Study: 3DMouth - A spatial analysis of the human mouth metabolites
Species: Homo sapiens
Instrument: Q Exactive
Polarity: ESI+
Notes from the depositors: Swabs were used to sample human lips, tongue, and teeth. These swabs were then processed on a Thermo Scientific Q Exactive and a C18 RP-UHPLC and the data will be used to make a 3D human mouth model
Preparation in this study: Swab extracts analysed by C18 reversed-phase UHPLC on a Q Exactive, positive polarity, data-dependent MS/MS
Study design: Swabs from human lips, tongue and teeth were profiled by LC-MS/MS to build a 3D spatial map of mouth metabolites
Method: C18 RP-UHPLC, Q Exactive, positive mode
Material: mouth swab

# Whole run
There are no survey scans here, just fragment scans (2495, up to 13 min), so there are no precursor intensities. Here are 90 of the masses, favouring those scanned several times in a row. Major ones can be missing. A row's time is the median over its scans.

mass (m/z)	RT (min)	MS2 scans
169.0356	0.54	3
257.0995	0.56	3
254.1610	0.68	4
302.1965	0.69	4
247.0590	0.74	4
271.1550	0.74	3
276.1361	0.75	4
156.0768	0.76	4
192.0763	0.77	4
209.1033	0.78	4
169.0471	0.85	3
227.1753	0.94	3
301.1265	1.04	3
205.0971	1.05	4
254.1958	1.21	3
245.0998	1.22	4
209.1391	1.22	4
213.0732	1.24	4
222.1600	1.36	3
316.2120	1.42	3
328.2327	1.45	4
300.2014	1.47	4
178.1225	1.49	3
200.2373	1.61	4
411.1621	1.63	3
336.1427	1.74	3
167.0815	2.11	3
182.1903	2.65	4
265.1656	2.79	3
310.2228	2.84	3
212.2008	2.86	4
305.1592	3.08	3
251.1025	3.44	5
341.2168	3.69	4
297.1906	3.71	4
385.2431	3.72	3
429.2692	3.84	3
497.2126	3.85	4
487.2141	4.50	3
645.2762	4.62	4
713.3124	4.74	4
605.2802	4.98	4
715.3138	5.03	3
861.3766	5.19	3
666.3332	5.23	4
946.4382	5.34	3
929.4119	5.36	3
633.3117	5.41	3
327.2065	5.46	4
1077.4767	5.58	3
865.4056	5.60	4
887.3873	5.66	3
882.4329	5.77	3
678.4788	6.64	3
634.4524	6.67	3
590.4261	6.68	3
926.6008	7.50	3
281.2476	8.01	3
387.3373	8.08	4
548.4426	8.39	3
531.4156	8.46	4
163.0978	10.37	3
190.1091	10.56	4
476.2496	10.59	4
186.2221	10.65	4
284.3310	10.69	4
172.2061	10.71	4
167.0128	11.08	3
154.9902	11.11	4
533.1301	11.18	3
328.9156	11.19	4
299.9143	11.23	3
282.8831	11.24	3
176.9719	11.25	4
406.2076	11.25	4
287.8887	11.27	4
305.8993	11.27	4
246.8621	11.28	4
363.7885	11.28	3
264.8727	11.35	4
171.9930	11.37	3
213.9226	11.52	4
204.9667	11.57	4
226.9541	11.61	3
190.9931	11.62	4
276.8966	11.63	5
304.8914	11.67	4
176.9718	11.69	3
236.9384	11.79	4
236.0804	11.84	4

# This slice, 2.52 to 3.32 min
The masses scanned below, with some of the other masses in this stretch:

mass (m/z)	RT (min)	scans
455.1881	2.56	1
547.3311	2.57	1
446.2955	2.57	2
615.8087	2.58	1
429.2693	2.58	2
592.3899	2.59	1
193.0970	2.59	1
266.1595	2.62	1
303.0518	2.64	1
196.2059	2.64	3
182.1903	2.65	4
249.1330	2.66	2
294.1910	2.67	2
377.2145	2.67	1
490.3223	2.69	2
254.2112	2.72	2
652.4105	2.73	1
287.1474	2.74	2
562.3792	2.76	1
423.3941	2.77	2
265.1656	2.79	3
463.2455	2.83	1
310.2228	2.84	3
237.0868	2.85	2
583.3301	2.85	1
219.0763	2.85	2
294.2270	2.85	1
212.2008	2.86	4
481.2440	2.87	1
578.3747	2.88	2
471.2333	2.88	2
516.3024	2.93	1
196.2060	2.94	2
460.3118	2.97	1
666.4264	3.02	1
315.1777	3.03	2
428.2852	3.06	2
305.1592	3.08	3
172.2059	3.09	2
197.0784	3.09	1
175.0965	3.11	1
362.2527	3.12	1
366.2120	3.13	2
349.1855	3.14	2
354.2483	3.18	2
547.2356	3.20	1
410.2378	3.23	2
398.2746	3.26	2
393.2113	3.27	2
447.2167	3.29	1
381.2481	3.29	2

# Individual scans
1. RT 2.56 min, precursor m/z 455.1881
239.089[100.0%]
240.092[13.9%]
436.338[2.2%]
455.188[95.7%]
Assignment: Composition C20H32NaO10+; not identified further. Likely class: Carboxylic acids and derivatives. Another ion of the same compound would help confirm this.
Annotated peaks:
  239.089 C10H16NaO5+
  455.188 precursor

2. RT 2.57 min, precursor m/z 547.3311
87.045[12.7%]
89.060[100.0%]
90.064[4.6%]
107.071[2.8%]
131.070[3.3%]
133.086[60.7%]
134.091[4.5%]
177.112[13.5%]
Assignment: Likely dodecaethylene glycol, OCCOCCOCCOCCOCCOCCOCCOCCOCCOCCOCCOCCO (C24H50O13, [M+H]+). Likely class: Organooxygen compounds.
Structure candidates for C24H50O13 [M+H]+, most likely first:
  0.84 dodecaethylene glycol, OCCOCCOCCOCCOCCOCCOCCOCCOCCOCCOCCOCCO
  0.16 none of these
Annotated peaks:
  87.045 C4H7O2+
  89.060 C4H9O2+ (piece *CCOCCO)
  177.112 C8H17O4+ (piece *CCOCCOCCOCCO)

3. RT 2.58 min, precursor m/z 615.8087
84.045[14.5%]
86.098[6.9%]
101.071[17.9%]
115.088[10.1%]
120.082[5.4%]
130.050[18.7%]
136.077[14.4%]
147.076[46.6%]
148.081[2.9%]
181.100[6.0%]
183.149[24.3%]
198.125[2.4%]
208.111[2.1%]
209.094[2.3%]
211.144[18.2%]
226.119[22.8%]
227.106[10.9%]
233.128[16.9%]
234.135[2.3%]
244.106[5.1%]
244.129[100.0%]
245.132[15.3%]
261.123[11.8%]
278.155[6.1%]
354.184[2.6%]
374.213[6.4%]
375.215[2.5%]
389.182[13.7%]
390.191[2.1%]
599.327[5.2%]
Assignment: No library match. No confident formula. By mass alone: 147.076 C5H11N2O3+, 130.050 C5H8NO3+, 120.082 C8H10N+, 101.071 C4H9N2O+, 84.045 C4H6NO+.

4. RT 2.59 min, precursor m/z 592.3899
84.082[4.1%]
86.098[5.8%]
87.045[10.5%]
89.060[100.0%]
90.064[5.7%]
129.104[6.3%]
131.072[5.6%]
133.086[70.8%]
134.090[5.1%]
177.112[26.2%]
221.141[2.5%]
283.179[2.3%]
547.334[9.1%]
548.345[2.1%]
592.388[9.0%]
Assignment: Ion C26H58NO13+, likely [M+NH4]+ of C26H54O13; structure open. Likely class: Organooxygen compounds.
Structure candidates for C26H54O13 [M+NH4]+, most likely first:
  0.43 CCOCCOCCOCCOCCOCCOCCOCCOCCOCCOCCOCCOCCO
  0.05 OCCOCCOCCOCCOCCOCCCCOCCOCCOCCOCCOCCOCCO
  0.52 none of these
Annotated peaks:
  87.045 C4H7O2+
  89.060 C4H9O2+
  131.072 C6H11O3+
  177.112 C8H17O4+
  547.334 C24H51O13+ (loss of C2H7N)
  592.388 precursor

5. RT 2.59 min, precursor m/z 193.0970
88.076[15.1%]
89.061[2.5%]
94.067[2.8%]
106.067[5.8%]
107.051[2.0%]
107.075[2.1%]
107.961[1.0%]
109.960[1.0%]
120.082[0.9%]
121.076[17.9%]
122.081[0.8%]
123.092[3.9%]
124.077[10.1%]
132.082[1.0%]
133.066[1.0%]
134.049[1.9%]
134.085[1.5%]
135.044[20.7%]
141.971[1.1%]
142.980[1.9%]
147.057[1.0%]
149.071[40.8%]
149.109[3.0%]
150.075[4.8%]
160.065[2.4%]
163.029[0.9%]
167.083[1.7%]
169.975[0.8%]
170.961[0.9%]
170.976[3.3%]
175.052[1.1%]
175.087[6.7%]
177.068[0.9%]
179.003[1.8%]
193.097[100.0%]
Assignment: Ion C10H13N2O2+, likely [M+H]+ of C10H12N2O2; structure open. A better scan would help confirm this.
Annotated peaks:
  88.076 C4H10NO+
  121.076 C7H9N2+ (loss of C3H4O2)
  123.092 C7H11N2+ (loss of C3H2O2)
  135.044 C8H7O2+ (loss of C2H6N2)
  149.071 C8H9N2O+ (loss of C2H4O)
  175.087 C10H11N2O+ (loss of H2O)
  193.097 precursor

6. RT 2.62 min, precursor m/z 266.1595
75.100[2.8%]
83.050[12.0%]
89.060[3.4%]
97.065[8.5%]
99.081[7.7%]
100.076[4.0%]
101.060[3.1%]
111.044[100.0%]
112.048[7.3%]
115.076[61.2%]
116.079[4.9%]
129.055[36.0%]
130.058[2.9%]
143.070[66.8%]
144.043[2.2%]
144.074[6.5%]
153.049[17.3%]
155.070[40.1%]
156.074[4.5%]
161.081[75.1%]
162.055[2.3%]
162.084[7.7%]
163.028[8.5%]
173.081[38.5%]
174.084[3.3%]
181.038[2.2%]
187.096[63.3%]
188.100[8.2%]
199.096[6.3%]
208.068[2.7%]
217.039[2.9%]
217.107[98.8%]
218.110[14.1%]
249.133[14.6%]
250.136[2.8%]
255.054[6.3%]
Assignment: Ion C11H24NO6+, likely [M+NH4]+ of C11H20O6; structure open.
Structure candidates for C11H20O6 [M+NH4]+, most likely first:
  0.15 6-O-[2-(2-hydroxyethoxy)ethyl] 1-O-methyl hexanedioate, COC(=O)CCCCC(=O)OCCOCCO (in silico)
  0.03 O=C(O)CCCCCC(=O)OCCOCCO (in silico)
  0.82 none of these
Annotated peaks:
  83.050 C5H7O+
  97.065 C6H9O+
  99.081 C6H11O+
  111.044 C6H7O2+
  115.076 C6H11O2+
  129.055 C6H9O3+
  143.070 C7H11O3+
  161.081 C7H13O4+
  187.096 C9H15O4+
  199.096 C10H15O4+
  217.107 C10H17O5+
  249.133 C11H21O6+ (loss of NH3)

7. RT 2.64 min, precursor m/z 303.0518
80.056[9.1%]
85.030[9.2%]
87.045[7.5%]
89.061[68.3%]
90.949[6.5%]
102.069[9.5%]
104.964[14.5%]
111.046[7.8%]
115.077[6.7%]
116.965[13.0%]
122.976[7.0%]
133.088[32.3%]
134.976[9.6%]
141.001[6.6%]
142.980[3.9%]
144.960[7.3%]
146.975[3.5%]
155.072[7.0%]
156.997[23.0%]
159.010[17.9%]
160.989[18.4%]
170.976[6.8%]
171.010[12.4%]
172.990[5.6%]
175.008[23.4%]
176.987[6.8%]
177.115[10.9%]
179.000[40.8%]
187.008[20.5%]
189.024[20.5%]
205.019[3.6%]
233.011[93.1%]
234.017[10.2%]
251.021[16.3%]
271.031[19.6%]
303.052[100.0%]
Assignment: Likely iron adduct ion: FeC11H19O6+.

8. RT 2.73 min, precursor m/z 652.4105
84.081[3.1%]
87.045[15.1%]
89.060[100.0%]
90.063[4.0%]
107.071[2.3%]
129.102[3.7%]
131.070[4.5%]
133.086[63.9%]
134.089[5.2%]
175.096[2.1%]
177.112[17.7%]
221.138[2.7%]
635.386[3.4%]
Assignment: [M+NH4]+ of C28H58O15. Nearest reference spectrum HO-PEG14-OH, OCCOCCOCCOCCOCCOCCOCCOCCOCCOCCOCCOCCOCCOCCO; the fit is partial, so an isomer is as likely.
Annotated peaks:
  87.045 C4H7O2+
  89.060 C4H9O2+
  131.070 C6H11O3+
  175.096 C8H15O4+
  177.112 C8H17O4+
  221.138 C10H21O5+
  635.386 C28H59O15+ (loss of NH3)

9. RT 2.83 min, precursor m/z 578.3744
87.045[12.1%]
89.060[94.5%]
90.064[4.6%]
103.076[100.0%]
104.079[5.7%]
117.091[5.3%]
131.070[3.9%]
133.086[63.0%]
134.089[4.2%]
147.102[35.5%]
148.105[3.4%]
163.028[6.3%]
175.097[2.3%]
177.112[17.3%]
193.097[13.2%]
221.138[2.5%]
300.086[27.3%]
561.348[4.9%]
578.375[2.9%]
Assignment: Composition C25H56NO13+; not identified further. Likely class: Organooxygen compounds.
Annotated peaks:
  87.045 C4H7O2+
  89.060 C4H9O2+
  103.076 C5H11O2+
  117.091 C6H13O2+
  147.102 C7H15O3+
  177.112 C8H17O4+
  561.348 C25H53O13+ (loss of NH3)
  578.375 precursor

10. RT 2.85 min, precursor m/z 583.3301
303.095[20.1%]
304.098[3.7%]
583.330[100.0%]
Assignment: [M+Na]+ of C25H52O13; best candidate, uncertain: COCCOCCOCCOCCOCCOCCOCCOCCOCCOCCOCCOCCO. Likely class: Organooxygen compounds. Another ion of the same compound would help confirm this.
Annotated peaks:
  303.095 C9H19O11+
  583.330 precursor

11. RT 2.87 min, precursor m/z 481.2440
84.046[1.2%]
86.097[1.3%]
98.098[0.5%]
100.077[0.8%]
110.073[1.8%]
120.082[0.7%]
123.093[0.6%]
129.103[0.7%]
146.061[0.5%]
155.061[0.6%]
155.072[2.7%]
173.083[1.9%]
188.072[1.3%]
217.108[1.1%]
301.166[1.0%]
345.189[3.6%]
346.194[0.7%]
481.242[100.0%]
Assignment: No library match. No confident formula. By mass alone: 129.103 C6H13N2O+, 123.093 C7H11N2+, 120.082 C8H10N+, 86.097 C5H12N+.

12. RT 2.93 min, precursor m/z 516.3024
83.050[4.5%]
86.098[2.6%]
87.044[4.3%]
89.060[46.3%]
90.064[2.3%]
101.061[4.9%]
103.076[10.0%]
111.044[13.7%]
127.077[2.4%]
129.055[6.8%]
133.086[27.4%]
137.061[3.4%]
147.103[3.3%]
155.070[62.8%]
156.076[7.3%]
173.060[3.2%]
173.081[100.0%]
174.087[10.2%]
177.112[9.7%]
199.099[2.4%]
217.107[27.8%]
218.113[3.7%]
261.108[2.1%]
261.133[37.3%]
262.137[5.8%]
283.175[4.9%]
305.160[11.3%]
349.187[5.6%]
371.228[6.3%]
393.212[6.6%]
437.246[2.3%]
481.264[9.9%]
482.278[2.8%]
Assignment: Ion C22H46NO12+, likely [M+NH4]+ of C22H42O12; structure open.
Annotated peaks:
  83.050 C5H7O+
  87.044 C4H7O2+
  89.060 C4H9O2+
  103.076 C5H11O2+
  111.044 C6H7O2+
  129.055 C6H9O3+
  177.112 C8H17O4+
  217.107 C10H17O5+
  261.133 C12H21O6+
  283.175 C12H27O7+
  371.228 C16H35O9+
  481.264 C22H41O11+ (loss of H2O + NH3)

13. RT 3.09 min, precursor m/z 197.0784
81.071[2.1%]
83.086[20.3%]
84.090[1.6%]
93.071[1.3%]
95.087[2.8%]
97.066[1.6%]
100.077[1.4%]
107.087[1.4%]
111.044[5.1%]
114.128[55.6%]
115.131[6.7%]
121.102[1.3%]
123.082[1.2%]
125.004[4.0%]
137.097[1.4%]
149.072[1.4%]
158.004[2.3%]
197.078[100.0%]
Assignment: Composition C8H14NaO4+; not identified further. Another ion of the same compound would help confirm this.

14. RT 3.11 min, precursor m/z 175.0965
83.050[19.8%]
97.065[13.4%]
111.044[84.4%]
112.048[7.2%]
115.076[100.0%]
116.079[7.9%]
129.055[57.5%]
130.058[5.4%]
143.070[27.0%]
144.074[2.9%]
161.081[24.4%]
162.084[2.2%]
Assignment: Likely Dimethyl adipate, COC(=O)CCCCC(=O)OC (C8H14O4, [M+H]+). Likely class: Fatty Acyls.
Structure candidates for C8H14O4 [M+H]+, most likely first:
  0.76 Dimethyl adipate, COC(=O)CCCCC(=O)OC
  0.24 none of these
Annotated peaks:
  83.050 C5H7O+ (loss of C3H8O3)
  97.065 C6H9O+ (loss of C2H6O3)
  111.044 C6H7O2+
  115.076 C6H11O2+ (piece *CCCCC(=O)OC)
  129.055 C6H9O3+ (loss of C2H6O)
  143.070 C7H11O3+ (loss of CH4O)
  161.081 C7H13O4+ (loss of CH2)

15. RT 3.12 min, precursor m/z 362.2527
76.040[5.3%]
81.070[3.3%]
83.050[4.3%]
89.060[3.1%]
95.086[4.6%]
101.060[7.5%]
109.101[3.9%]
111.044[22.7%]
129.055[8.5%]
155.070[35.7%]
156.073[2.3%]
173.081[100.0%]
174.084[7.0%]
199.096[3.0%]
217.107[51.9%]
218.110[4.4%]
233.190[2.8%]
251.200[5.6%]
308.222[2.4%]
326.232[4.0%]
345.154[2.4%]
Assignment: Ion formula probably C18H36NO6+. The call may need more than this one scan.
Annotated peaks:
  83.050 C5H7O+
  95.086 C7H11+
  101.060 C5H9O2+
  111.044 C6H7O2+
  129.055 C6H9O3+
  217.107 C10H17O5+
  251.200 C16H27O2+

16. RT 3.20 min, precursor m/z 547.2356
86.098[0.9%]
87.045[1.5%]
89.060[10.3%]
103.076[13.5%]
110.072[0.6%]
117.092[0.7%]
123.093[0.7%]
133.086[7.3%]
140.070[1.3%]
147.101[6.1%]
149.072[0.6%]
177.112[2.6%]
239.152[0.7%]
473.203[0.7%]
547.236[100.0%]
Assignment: Ion C23H40NaO13+, likely [M+Na]+ of C23H40O13; structure open. Likely class: Glycerolipids. Another ion of the same compound would help confirm this.
Annotated peaks:
  87.045 C4H7O2+
  89.060 C4H9O2+
  103.076 C5H11O2+
  147.101 C7H15O3+
  177.112 C8H17O4+
  547.236 precursor

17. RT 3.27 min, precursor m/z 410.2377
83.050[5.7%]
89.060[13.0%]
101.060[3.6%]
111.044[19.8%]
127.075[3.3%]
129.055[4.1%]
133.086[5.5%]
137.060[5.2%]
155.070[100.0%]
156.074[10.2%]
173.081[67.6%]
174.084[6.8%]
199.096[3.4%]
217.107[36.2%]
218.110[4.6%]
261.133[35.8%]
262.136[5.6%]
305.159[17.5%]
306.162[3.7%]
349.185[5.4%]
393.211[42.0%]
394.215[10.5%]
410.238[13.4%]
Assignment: Ion C18H36NO9+, likely [M+NH4]+ of C18H32O9; structure open.
Structure candidates for C18H32O9 [M+NH4]+, most likely first:
  0.12 O=C1CCCCC(=O)OCCOCCOCCOCCOCCOCCO1 (in silico)
  0.88 none of these
Annotated peaks:
  83.050 C5H7O+
  89.060 C4H9O2+
  111.044 C6H7O2+
  129.055 C6H9O3+
  137.060 C8H9O2+
  217.107 C10H17O5+
  261.133 C12H21O6+
  305.159 C14H25O7+
  349.185 C16H29O8+ (loss of C2H7NO)
  393.211 C18H33O9+ (loss of NH3)
  410.238 precursor

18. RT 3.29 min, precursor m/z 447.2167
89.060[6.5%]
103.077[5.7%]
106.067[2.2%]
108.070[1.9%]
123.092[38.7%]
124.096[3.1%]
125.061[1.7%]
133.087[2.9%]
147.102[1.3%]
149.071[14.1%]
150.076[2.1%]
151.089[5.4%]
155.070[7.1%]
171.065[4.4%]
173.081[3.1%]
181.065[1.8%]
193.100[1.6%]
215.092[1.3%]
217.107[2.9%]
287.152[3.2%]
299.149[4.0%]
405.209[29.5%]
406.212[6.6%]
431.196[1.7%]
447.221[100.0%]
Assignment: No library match. No confident formula. Losses from the precursor: C2H2O to 405.209. By mass alone: 123.092 C7H11N2+, 89.060 C4H9O2+.

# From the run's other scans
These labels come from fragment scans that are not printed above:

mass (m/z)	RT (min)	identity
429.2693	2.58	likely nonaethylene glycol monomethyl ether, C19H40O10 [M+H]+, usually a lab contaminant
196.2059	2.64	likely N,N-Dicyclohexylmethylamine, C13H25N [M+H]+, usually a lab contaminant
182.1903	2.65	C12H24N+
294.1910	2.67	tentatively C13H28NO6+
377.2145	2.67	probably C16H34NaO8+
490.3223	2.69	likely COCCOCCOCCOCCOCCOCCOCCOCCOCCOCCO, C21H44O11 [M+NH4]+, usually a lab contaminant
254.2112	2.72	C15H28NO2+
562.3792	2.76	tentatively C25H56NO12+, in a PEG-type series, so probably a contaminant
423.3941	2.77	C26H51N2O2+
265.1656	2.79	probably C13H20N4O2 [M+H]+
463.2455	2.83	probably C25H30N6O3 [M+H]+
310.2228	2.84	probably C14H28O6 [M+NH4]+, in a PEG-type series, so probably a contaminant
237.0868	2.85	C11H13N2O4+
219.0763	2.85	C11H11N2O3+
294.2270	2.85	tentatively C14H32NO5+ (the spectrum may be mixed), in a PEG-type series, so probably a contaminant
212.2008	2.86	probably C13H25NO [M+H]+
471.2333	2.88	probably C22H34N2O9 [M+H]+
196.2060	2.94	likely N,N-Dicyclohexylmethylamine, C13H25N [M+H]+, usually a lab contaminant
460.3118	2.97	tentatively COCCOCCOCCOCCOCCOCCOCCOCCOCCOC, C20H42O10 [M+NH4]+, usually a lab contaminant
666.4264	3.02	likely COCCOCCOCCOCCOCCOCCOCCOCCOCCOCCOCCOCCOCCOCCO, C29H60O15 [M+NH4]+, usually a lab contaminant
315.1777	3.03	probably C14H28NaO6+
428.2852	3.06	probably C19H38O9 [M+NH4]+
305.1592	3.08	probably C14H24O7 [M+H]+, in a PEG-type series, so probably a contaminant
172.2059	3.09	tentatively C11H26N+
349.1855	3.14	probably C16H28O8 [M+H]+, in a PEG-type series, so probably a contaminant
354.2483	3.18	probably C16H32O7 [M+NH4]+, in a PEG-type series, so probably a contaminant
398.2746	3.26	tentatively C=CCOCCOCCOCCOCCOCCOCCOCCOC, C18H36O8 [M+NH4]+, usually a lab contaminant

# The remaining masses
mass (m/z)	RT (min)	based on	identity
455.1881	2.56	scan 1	probably C20H32NaO10+
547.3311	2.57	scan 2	likely dodecaethylene glycol, C24H50O13 [M+H]+, usually a lab contaminant
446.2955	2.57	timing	probably [M+NH4]+ of the molecule that gives 429.2693 (likely nonaethylene glycol monomethyl ether), usually a lab contaminant
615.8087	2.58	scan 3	unassigned
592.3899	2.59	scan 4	probably C26H54O13 [M+NH4]+
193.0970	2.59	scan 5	probably C10H12N2O2 [M+H]+
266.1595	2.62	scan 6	probably C11H20O6 [M+NH4]+
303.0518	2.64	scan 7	probably an iron adduct ion
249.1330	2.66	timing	probably [M+H]+ of the molecule that gives 266.1595 (C11H20O6)
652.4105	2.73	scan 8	tentatively HO-PEG14-OH or an isomer, C28H58O15 [M+NH4]+, usually a lab contaminant
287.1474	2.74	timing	probably [M+Na]+ of the molecule that gives 265.1656 (C13H20N4O2)
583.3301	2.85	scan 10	tentatively COCCOCCOCCOCCOCCOCCOCCOCCOCCOCCOCCOCCO, C25H52O13 [M+Na]+, usually a lab contaminant
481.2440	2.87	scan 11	unassigned
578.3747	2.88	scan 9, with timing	probably [M+NH4]+ of the molecule that gives 583.3301 (tentatively COCCOCCOCCOCCOCCOCCOCCOCCOCCOCCOCCOCCO), usually a lab contaminant
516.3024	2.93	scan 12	probably C22H42O12 [M+NH4]+
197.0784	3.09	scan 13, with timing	probably [M+Na]+ of the molecule that gives 175.0965 (likely Dimethyl adipate), usually a lab contaminant
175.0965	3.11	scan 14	likely Dimethyl adipate, C8H14O4 [M+H]+, usually a lab contaminant
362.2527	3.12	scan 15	tentatively C18H36NO6+
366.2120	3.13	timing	probably [M+NH4]+ of the molecule that gives 349.1855 (C16H28O8), in a PEG-type series, so probably a contaminant
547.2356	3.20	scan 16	probably C23H40O13 [M+Na]+
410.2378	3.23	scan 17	probably C18H32O9 [M+NH4]+, in a PEG-type series, so probably a contaminant
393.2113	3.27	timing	probably [M+H]+ of the molecule that gives 410.2378 (C18H32O9), in a PEG-type series, so probably a contaminant
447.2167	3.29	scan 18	unassigned
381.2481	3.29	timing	probably [M+H]+ of the molecule that gives 398.2746 (tentatively C=CCOCCOCCOCCOCCOCCOCCOCCOC), usually a lab contaminant

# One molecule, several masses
- At 2.58 min, 2 masses probably come from one molecule, likely nonaethylene glycol monomethyl ether (C19H40O10), usually a lab contaminant: 429.2693 [M+H]+ and 446.2955 [M+NH4]+.
- At 2.62 min, 2 masses probably come from one molecule, C11H20O6: 266.1595 [M+NH4]+ and 249.1330 [M+H]+.
- At 2.79 min, 2 masses probably come from one molecule, C13H20N4O2: 265.1656 [M+H]+ and 287.1474 [M+Na]+.
- At 2.85 min, 2 masses probably come from one molecule, tentatively COCCOCCOCCOCCOCCOCCOCCOCCOCCOCCOCCOCCO (C25H52O13), usually a lab contaminant: 583.3301 [M+Na]+ and 578.3747 [M+NH4]+.
- At 3.11 min, 2 masses probably come from one molecule, likely Dimethyl adipate (C8H14O4), usually a lab contaminant: 175.0965 [M+H]+ and 197.0784 [M+Na]+.
- At 3.14 min, 2 masses probably come from one molecule, C16H28O8, in a PEG-type series, so probably a contaminant: 349.1855 [M+H]+ and 366.2120 [M+NH4]+.
- At 3.23 min, 2 masses probably come from one molecule, C18H32O9, in a PEG-type series, so probably a contaminant: 410.2378 [M+NH4]+ and 393.2113 [M+H]+.
- At 3.26 min, 2 masses probably come from one molecule, tentatively C=CCOCCOCCOCCOCCOCCOCCOCCOC (C18H36O8), usually a lab contaminant: 398.2746 [M+NH4]+ and 381.2481 [M+H]+.